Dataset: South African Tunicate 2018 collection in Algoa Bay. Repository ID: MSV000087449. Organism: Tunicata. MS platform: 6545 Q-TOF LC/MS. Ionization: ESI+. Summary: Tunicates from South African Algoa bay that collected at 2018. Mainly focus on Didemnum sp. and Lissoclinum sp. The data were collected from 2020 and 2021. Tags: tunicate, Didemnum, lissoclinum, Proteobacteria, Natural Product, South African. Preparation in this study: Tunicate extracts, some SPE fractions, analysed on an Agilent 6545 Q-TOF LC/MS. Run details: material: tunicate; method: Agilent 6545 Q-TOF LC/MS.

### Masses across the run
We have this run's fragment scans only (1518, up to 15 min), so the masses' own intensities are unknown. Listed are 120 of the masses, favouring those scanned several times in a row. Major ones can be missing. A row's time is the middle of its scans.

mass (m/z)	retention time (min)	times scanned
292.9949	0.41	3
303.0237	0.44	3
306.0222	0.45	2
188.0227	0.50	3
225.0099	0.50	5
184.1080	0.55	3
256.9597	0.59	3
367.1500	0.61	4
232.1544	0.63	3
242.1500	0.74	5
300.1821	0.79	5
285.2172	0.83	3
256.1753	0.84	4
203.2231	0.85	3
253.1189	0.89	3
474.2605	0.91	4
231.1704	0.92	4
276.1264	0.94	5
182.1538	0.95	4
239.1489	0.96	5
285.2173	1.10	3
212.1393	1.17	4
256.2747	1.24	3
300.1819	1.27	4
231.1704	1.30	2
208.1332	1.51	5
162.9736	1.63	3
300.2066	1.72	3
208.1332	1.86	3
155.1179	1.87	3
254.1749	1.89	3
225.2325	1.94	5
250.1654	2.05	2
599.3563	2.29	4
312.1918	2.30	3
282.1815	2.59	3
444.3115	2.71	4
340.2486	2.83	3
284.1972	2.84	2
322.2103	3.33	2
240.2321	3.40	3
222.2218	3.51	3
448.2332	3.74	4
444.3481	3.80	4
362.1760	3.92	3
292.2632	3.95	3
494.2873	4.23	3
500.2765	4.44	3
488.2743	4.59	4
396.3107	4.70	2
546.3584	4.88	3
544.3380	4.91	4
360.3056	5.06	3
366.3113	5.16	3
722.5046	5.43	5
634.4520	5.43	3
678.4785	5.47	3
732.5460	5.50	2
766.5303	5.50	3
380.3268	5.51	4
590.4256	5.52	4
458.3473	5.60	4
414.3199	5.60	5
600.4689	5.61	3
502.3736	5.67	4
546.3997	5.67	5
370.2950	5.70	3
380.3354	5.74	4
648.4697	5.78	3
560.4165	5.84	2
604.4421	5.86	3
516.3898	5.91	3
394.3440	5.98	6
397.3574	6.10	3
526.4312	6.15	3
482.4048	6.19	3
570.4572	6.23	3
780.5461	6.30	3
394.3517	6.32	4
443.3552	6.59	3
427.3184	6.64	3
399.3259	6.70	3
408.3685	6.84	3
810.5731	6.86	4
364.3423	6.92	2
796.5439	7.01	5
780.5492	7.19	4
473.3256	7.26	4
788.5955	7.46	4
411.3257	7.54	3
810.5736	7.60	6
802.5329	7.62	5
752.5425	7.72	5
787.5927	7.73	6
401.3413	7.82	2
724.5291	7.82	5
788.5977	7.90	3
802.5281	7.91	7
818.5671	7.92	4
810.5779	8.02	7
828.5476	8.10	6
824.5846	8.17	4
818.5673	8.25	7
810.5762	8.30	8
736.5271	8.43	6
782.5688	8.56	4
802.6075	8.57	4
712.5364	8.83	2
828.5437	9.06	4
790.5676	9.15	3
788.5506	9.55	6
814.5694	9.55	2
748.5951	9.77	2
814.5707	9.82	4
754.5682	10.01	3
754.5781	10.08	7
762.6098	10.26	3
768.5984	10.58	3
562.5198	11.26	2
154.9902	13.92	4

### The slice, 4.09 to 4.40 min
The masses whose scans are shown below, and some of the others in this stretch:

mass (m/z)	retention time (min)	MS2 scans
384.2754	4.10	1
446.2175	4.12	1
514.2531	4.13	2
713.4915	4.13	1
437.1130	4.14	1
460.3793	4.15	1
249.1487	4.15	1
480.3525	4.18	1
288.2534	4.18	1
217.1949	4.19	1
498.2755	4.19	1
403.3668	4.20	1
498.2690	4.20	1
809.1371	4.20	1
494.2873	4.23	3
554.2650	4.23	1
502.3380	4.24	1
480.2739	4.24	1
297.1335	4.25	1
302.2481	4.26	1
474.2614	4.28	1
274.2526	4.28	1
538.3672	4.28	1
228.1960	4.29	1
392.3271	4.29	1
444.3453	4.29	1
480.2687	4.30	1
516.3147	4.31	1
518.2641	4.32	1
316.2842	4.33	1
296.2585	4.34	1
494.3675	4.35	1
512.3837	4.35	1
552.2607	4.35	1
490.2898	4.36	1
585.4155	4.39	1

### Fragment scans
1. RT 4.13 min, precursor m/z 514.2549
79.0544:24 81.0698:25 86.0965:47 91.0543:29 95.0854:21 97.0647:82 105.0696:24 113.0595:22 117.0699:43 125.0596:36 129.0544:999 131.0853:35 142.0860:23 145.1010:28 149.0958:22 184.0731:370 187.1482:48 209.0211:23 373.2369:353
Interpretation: Candidate ion formulas, none certain: C27H36N3O7+, score 0.33; C25H41NO8P+, score 0.21. Mass differences fit C2H8NO4P to 373.2369. Low-mass fragments fit 129.0544 C6H9O3+, 97.0647 C6H9O+.

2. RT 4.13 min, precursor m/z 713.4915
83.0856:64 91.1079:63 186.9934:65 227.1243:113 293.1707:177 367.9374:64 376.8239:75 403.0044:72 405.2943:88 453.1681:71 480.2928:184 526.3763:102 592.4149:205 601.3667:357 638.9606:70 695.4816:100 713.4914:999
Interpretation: Mass differences fit H2O to 695.4816. Low-mass fragments fit 83.0856 C6H11+.

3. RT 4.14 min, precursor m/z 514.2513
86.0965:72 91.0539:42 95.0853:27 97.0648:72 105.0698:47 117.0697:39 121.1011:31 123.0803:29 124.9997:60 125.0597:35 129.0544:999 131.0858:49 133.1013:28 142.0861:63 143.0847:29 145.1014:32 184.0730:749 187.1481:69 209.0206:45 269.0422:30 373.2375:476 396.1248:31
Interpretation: Low-mass fragments fit 142.0861 C7H12NO2+, 129.0544 C6H9O3+, 97.0648 C6H9O+, 86.0965 C5H12N+.

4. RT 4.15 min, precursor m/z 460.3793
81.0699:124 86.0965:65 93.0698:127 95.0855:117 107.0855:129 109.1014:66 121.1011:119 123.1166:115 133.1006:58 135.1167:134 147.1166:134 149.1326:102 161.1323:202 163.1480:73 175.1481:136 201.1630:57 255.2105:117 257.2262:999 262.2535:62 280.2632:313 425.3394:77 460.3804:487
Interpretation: Tentative composition C29H50NO3+. Estimated probability 0.78.
Peak assignments: 81.0699 C6H9+; 86.0965 C5H12N+; 93.0698 C7H9+; 95.0855 C7H11+; 107.0855 C8H11+; 109.1014 C8H13+; 121.1011 C9H13+; 123.1166 C9H15+; 133.1006 C10H13+; 135.1167 C10H15+; 147.1166 C11H15+; 149.1326 C11H17+; 161.1323 C12H17+; 163.1480 C12H19+; 175.1481 C13H19+; 201.1630 C15H21+; 255.2105 C19H27+; 257.2262 C19H29+; 262.2535 C18H32N+; 280.2632 C18H34NO+; 425.3394 C29H45O2+; 460.3804 C29H50NO3+ precursor

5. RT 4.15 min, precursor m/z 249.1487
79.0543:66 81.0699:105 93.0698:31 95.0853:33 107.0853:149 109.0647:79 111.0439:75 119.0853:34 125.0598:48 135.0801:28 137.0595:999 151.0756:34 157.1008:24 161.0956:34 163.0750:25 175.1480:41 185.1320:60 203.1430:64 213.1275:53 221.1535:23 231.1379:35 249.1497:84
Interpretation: Likely formula C15H20O3 ([M+H]+, ion C15H21O3+). Estimated probability 0.79.
Peak assignments: 79.0543 C6H7+; 81.0699 C6H9+; 107.0853 C8H11+; 109.0647 C7H9O+; 111.0439 C6H7O2+; 125.0598 C7H9O2+; 137.0595 C8H9O2+; 175.1480 C13H19+; 185.1320 C14H17+; 203.1430 C14H19O+; 213.1275 C15H17O+; 249.1497 C15H21O3+ precursor

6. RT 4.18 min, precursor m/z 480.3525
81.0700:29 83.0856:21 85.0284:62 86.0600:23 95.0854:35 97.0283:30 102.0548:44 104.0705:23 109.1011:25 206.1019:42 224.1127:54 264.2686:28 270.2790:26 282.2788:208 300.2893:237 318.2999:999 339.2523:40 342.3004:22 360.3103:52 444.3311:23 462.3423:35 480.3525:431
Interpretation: A weak lead: HexSPB 18:0;O3, C24H49NO8, [M+H]+. Estimated probability 0.56.
Peak assignments: 85.0284 C4H5O2+; 102.0548 C4H8NO2+; 206.1019 C8H16NO5+; 224.1127 C8H18NO6+; 282.2788 C18H36NO+; 300.2893 C18H38NO2+; 318.2999 C18H40NO3+; 360.3103 C20H42NO4+; 480.3525 C24H50NO8+ precursor

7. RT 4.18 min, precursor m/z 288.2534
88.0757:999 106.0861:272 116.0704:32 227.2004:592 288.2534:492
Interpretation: [M+H]+ of Lauryl diethanolamide (C16H33NO3); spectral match. O=C(CCCCCCCCCCC)N(CCO)CCO Chain isomers are possible. Belongs to Lipids and lipid-like molecules / Fatty Acyls.
Peak assignments: 88.0757 C4H10NO+; 106.0861 C4H12NO2+; 227.2004 C14H27O2+; 288.2534 C16H34NO3+ precursor

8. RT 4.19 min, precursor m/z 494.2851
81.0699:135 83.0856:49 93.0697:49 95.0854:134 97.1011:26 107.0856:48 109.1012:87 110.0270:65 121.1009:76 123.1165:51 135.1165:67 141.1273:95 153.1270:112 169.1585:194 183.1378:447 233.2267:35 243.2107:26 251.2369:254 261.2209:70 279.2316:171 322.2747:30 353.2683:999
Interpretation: Ion formula C23H45NO8P+; adduct and structure open. Estimated probability 0.99. Class: Glycerophospholipids.
Peak assignments: 81.0699 C6H9+; 83.0856 C6H11+; 93.0697 C7H9+; 95.0854 C7H11+; 107.0856 C8H11+; 109.1012 C8H13+; 121.1009 C9H13+; 123.1165 C9H15+; 135.1165 C10H15+; 141.1273 C9H17O+; 153.1270 C10H17O+; 169.1585 C11H21O+; 183.1378 C11H19O2+; 251.2369 C17H31O+; 261.2209 C18H29O+; 279.2316 C18H31O2+; 353.2683 C21H37O4+

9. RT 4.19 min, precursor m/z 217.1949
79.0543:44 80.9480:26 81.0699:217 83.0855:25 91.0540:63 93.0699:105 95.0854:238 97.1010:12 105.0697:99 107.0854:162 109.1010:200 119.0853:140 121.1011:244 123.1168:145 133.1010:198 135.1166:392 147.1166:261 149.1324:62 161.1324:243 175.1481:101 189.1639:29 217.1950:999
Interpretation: Ion formula C16H25+; adduct and structure open. Estimated probability 1.00.
Peak assignments: 79.0543 C6H7+; 81.0699 C6H9+; 83.0855 C6H11+; 91.0540 C7H7+; 93.0699 C7H9+; 95.0854 C7H11+; 105.0697 C8H9+; 107.0854 C8H11+; 109.1010 C8H13+; 119.0853 C9H11+; 121.1011 C9H13+; 123.1168 C9H15+; 133.1010 C10H13+; 135.1166 C10H15+; 147.1166 C11H15+; 149.1324 C11H17+; 161.1324 C12H17+; 175.1481 C13H19+; 189.1639 C14H21+; 217.1950 C16H25+ precursor

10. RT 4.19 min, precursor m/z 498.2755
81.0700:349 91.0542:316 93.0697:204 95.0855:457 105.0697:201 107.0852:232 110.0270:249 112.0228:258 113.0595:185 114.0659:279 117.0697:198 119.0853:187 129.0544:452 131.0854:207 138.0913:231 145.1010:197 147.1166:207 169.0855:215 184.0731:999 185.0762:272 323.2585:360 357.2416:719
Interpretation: Low-mass fragments fit 147.1166 C11H15+, 145.1010 C11H13+, 138.0913 C8H12NO+, 131.0854 C10H11+, 129.0544 C6H9O3+, 119.0853 C9H11+, 117.0697 C9H9+, 114.0659 C4H8N3O+, 113.0595 C6H9O2+, 107.0852 C8H11+, 105.0697 C8H9+, 95.0855 C7H11+, 93.0697 C7H9+, 91.0542 C7H7+, 81.0700 C6H9+.

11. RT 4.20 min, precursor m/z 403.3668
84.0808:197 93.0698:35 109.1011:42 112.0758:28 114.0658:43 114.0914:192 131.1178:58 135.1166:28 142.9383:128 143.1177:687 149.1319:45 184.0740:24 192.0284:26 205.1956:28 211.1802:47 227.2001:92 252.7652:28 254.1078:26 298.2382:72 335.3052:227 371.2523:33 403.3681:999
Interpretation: Likely formula C26H46N2O ([M+H]+, ion C26H47N2O+). Estimated probability 0.90.
Peak assignments: 84.0808 C5H10N+; 93.0698 C7H9+; 109.1011 C8H13+; 112.0758 C6H10NO+; 114.0914 C6H12NO+; 131.1178 C6H15N2O+; 135.1166 C10H15+; 143.1177 C7H15N2O+; 149.1319 C11H17+; 205.1956 C15H25+; 211.1802 C12H23N2O+; 335.3052 C21H39N2O+; 403.3681 C26H47N2O+ precursor

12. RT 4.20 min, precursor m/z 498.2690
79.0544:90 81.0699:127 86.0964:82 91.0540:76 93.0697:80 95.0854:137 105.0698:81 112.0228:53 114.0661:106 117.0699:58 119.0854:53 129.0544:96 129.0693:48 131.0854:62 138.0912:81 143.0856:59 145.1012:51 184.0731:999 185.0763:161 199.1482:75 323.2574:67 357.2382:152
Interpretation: Low-mass fragments fit 145.1012 C11H13+, 143.0856 C11H11+, 138.0912 C8H12NO+, 131.0854 C10H11+, 129.0544 C6H9O3+, 119.0854 C9H11+, 117.0699 C9H9+, 114.0661 C4H8N3O+, 105.0698 C8H9+, 95.0854 C7H11+, 93.0697 C7H9+, 91.0540 C7H7+, 86.0964 C5H12N+, 81.0699 C6H9+, 79.0544 C6H7+.

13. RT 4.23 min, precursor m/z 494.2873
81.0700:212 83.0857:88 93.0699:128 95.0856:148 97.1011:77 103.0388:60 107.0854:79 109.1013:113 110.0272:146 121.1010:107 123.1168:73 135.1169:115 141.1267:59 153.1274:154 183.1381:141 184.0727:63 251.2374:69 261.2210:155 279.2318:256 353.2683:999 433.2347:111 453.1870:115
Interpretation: Ion formula C23H45NO8P+; adduct and structure open. Estimated probability 0.94. Class: Glycerophospholipids.
Peak assignments: 81.0700 C6H9+; 83.0857 C6H11+; 93.0699 C7H9+; 95.0856 C7H11+; 97.1011 C7H13+; 103.0388 C4H7O3+; 107.0854 C8H11+; 109.1013 C8H13+; 121.1010 C9H13+; 123.1168 C9H15+; 135.1169 C10H15+; 141.1267 C9H17O+; 153.1274 C10H17O+; 183.1381 C11H19O2+; 184.0727 C5H15NO4P+; 251.2374 C17H31O+; 261.2210 C18H29O+; 279.2318 C18H31O2+; 353.2683 C21H37O4+; 433.2347 C21H38O7P+

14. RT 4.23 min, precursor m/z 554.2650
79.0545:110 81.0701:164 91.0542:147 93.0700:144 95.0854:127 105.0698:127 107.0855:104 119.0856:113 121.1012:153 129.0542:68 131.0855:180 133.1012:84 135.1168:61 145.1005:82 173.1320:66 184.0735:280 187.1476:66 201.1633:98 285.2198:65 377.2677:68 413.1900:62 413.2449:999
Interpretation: Candidate ion formulas, none certain: C31H41NO6P+, score 0.10. Mass differences fit C2H8NO4P to 413.2449. Low-mass fragments fit 173.1320 C13H17+, 145.1005 C11H13+, 135.1168 C10H15+, 133.1012 C10H13+, 131.0855 C10H11+, 121.1012 C9H13+, 119.0856 C9H11+, 107.0855 C8H11+, 105.0698 C8H9+, 95.0854 C7H11+, 93.0700 C7H9+, 91.0542 C7H7+, 81.0701 C6H9+, 79.0545 C6H7+.

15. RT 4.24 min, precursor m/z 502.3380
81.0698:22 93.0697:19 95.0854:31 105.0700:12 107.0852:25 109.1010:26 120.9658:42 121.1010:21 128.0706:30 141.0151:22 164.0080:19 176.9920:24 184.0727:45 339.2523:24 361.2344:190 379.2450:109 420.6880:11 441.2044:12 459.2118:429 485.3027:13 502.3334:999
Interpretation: Low-mass fragments fit 128.0706 C6H10NO2+, 109.1010 C8H13+, 107.0852 C8H11+, 95.0854 C7H11+, 81.0698 C6H9+.

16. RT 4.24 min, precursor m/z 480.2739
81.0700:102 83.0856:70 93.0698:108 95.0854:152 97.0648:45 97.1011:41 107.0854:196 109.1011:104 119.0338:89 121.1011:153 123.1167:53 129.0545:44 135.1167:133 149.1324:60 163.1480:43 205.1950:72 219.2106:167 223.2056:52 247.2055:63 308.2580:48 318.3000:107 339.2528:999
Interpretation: Likely the lipid PE 17:1 (C22H42NO8P, [M+H]+). Estimated probability 0.79.
Peak assignments: 81.0700 C6H9+; 83.0856 C6H11+; 93.0698 C7H9+; 95.0854 C7H11+; 97.0648 C6H9O+; 97.1011 C7H13+; 107.0854 C8H11+; 109.1011 C8H13+; 119.0338 C4H7O4+; 121.1011 C9H13+; 123.1167 C9H15+; 129.0545 C6H9O3+; 135.1167 C10H15+; 149.1324 C11H17+; 163.1480 C12H19+; 205.1950 C15H25+; 219.2106 C16H27+; 223.2056 C15H27O+; 247.2055 C17H27O+; 308.2580 C19H34NO2+; 318.3000 C18H40NO3+; 339.2528 C20H35O4+

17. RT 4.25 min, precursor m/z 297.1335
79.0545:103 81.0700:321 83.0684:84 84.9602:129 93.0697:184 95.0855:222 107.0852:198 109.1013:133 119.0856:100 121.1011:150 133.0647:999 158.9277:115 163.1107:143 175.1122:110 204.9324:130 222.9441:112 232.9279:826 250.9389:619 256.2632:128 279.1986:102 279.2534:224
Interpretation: Likely formula C15H20O6 ([M+H]+, ion C15H21O6+). Estimated probability 0.77.
Peak assignments: 79.0545 C6H7+; 81.0700 C6H9+; 93.0697 C7H9+; 95.0855 C7H11+; 107.0852 C8H11+; 109.1013 C8H13+; 119.0856 C9H11+; 121.1011 C9H13+; 133.0647 C9H9O+; 163.1107 C11H15O+; 175.1122 C12H15O+

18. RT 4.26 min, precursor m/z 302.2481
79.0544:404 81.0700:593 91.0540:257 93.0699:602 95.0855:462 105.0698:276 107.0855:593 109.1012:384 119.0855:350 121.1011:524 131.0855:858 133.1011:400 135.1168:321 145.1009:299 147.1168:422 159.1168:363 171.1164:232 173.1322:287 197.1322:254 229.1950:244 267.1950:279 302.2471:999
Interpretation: Ion formula C20H32NO+; adduct and structure open. Estimated probability 0.99.
Peak assignments: 79.0544 C6H7+; 81.0700 C6H9+; 91.0540 C7H7+; 93.0699 C7H9+; 95.0855 C7H11+; 105.0698 C8H9+; 107.0855 C8H11+; 109.1012 C8H13+; 119.0855 C9H11+; 121.1011 C9H13+; 131.0855 C10H11+; 133.1011 C10H13+; 135.1168 C10H15+; 145.1009 C11H13+; 147.1168 C11H15+; 159.1168 C12H15+; 171.1164 C13H15+; 173.1322 C13H17+; 229.1950 C17H25+; 302.2471 C20H32NO+ precursor

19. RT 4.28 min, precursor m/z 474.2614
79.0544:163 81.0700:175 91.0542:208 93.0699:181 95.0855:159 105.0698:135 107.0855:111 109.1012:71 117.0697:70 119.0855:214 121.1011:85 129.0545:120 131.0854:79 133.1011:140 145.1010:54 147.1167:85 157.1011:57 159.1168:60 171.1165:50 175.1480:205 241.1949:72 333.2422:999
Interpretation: Level 3: LPE 18:4 | C23H40NO7P | [M+H]+.
Peak assignments: 79.0544 C6H7+; 81.0700 C6H9+; 91.0542 C7H7+; 93.0699 C7H9+; 95.0855 C7H11+; 105.0698 C8H9+; 107.0855 C8H11+; 109.1012 C8H13+; 117.0697 C9H9+; 119.0855 C9H11+; 121.1011 C9H13+; 129.0545 C6H9O3+; 131.0854 C10H11+; 133.1011 C10H13+; 145.1010 C11H13+; 147.1167 C11H15+; 157.1011 C12H13+; 159.1168 C12H15+; 171.1165 C13H15+; 175.1480 C13H19+; 241.1949 C18H25+; 333.2422 C21H33O3+

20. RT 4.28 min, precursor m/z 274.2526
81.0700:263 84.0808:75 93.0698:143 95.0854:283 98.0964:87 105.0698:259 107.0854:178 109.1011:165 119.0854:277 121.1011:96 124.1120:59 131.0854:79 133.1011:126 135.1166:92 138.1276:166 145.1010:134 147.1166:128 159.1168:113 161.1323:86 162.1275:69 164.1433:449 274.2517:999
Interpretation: Likely formula C19H31N ([M+H]+, ion C19H32N+). Estimated probability 0.75.
Peak assignments: 81.0700 C6H9+; 84.0808 C5H10N+; 93.0698 C7H9+; 95.0854 C7H11+; 98.0964 C6H12N+; 105.0698 C8H9+; 107.0854 C8H11+; 109.1011 C8H13+; 119.0854 C9H11+; 121.1011 C9H13+; 124.1120 C8H14N+; 131.0854 C10H11+; 133.1011 C10H13+; 135.1166 C10H15+; 138.1276 C9H16N+; 145.1010 C11H13+; 147.1166 C11H15+; 159.1168 C12H15+; 161.1323 C12H17+; 162.1275 C11H16N+; 164.1433 C11H18N+; 274.2517 C19H32N+ precursor

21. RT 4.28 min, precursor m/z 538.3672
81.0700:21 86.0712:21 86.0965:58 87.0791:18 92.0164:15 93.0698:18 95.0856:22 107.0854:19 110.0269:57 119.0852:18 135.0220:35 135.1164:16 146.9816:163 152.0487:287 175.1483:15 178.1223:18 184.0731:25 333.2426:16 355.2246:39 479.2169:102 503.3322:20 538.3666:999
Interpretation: Low-mass fragments fit 135.1164 C10H15+, 119.0852 C9H11+, 107.0854 C8H11+, 95.0856 C7H11+, 93.0698 C7H9+, 86.0965 C5H12N+, 86.0712 C3H8N3+, 81.0700 C6H9+.

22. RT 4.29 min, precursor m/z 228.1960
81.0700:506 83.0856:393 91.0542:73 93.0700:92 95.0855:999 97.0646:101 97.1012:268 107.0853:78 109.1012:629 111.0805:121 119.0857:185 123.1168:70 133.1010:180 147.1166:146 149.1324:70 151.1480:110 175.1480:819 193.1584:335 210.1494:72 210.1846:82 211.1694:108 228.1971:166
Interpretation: Ion formula C13H26NO2+; adduct and structure open. Estimated probability 1.00. Class: Fatty Acyls.
Peak assignments: 81.0700 C6H9+; 83.0856 C6H11+; 91.0542 C7H7+; 93.0700 C7H9+; 95.0855 C7H11+; 97.0646 C6H9O+; 97.1012 C7H13+; 107.0853 C8H11+; 109.1012 C8H13+; 111.0805 C7H11O+; 119.0857 C9H11+; 123.1168 C9H15+; 133.1010 C10H13+; 147.1166 C11H15+; 149.1324 C11H17+; 151.1480 C11H19+; 175.1480 C13H19+; 193.1584 C13H21O+; 210.1846 C13H24NO+; 211.1694 C13H23O2+; 228.1971 C13H26NO2+ precursor

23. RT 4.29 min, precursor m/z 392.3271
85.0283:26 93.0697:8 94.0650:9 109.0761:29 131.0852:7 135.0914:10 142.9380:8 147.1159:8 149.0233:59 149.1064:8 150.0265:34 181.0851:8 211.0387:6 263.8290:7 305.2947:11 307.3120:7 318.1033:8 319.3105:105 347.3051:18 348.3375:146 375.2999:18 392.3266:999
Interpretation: Tentative composition C23H42N3O2+. Estimated probability 0.51.
Peak assignments: 85.0283 C4H5O2+; 93.0697 C7H9+; 94.0650 C6H8N+; 109.0761 C6H9N2+; 131.0852 C10H11+; 135.0914 C8H11N2+; 147.1159 C11H15+; 149.1064 C9H13N2+; 305.2947 C20H37N2+; 307.3120 C20H39N2+; 319.3105 C21H39N2+; 347.3051 C22H39N2O+; 348.3375 C22H42N3+; 375.2999 C23H39N2O2+; 392.3266 C23H42N3O2+ precursor

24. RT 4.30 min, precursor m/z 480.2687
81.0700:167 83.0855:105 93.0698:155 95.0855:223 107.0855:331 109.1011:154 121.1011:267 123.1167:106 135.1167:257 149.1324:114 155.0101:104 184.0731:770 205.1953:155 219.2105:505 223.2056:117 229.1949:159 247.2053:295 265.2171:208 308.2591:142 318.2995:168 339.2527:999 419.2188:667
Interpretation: Ion formula C22H43NO8P+; adduct and structure open. Estimated probability 0.99. Class: Glycerophospholipids.
Peak assignments: 81.0700 C6H9+; 83.0855 C6H11+; 93.0698 C7H9+; 95.0855 C7H11+; 107.0855 C8H11+; 109.1011 C8H13+; 121.1011 C9H13+; 123.1167 C9H15+; 135.1167 C10H15+; 149.1324 C11H17+; 155.0101 C3H8O5P+; 184.0731 C5H15NO4P+; 205.1953 C15H25+; 219.2105 C16H27+; 223.2056 C15H27O+; 229.1949 C17H25+; 247.2053 C17H27O+; 265.2171 C17H29O2+; 308.2591 C19H34NO2+; 318.2995 C18H40NO3+; 339.2527 C20H35O4+; 419.2188 C20H36O7P+

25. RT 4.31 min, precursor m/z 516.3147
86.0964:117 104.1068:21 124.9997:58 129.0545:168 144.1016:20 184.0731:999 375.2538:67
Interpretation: Candidate ion formulas, none certain: C24H47NNaO9+, score 0.18. Low-mass fragments fit 129.0545 C6H9O3+, 86.0964 C5H12N+.

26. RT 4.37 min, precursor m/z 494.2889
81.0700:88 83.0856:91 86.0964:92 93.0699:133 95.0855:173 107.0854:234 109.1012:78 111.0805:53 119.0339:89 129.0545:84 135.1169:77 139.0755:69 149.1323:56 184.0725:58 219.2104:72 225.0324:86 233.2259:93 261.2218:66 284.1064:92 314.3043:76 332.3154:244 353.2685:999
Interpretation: Tentative composition C23H45NO8P+. Estimated probability 0.77. Class: Glycerophospholipids.
Peak assignments: 81.0700 C6H9+; 83.0856 C6H11+; 86.0964 C5H12N+; 93.0699 C7H9+; 95.0855 C7H11+; 107.0854 C8H11+; 109.1012 C8H13+; 111.0805 C7H11O+; 119.0339 C4H7O4+; 129.0545 C6H9O3+; 135.1169 C10H15+; 139.0755 C8H11O2+; 149.1323 C11H17+; 184.0725 C5H15NO4P+; 219.2104 C16H27+; 233.2259 C17H29+; 261.2218 C18H29O+; 314.3043 C19H40NO2+; 332.3154 C19H42NO3+; 353.2685 C21H37O4+

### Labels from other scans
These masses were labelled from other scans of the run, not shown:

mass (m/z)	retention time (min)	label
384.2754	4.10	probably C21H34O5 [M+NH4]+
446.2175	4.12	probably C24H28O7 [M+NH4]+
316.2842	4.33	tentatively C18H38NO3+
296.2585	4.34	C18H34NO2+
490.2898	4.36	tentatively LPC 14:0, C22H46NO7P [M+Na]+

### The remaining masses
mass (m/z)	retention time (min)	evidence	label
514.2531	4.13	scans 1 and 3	not assigned
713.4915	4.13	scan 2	not assigned
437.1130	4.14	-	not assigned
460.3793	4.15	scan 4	tentatively C29H50NO3+
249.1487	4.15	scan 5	probably C15H20O3 [M+H]+
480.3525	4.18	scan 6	tentatively HexSPB 18:0;O3, C24H49NO8 [M+H]+
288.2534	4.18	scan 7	putatively Lauryl diethanolamide or an isomer, C16H33NO3 [M+H]+, usually a lab contaminant
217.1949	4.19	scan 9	C16H25+
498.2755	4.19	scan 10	not assigned
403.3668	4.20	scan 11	probably C26H46N2O [M+H]+
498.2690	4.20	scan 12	not assigned
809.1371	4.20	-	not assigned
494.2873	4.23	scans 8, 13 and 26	C23H45NO8P+
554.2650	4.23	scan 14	not assigned
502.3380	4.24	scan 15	not assigned
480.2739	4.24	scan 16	likely PE 17:1, C22H42NO8P [M+H]+
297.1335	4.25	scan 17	probably C15H20O6 [M+H]+
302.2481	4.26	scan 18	C20H32NO+
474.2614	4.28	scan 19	LPE 18:4, C23H40NO7P [M+H]+
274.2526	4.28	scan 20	probably C19H31N [M+H]+
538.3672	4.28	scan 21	not assigned
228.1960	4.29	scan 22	C13H26NO2+
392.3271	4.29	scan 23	tentatively C23H42N3O2+
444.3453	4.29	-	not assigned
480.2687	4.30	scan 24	C22H43NO8P+
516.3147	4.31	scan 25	not assigned
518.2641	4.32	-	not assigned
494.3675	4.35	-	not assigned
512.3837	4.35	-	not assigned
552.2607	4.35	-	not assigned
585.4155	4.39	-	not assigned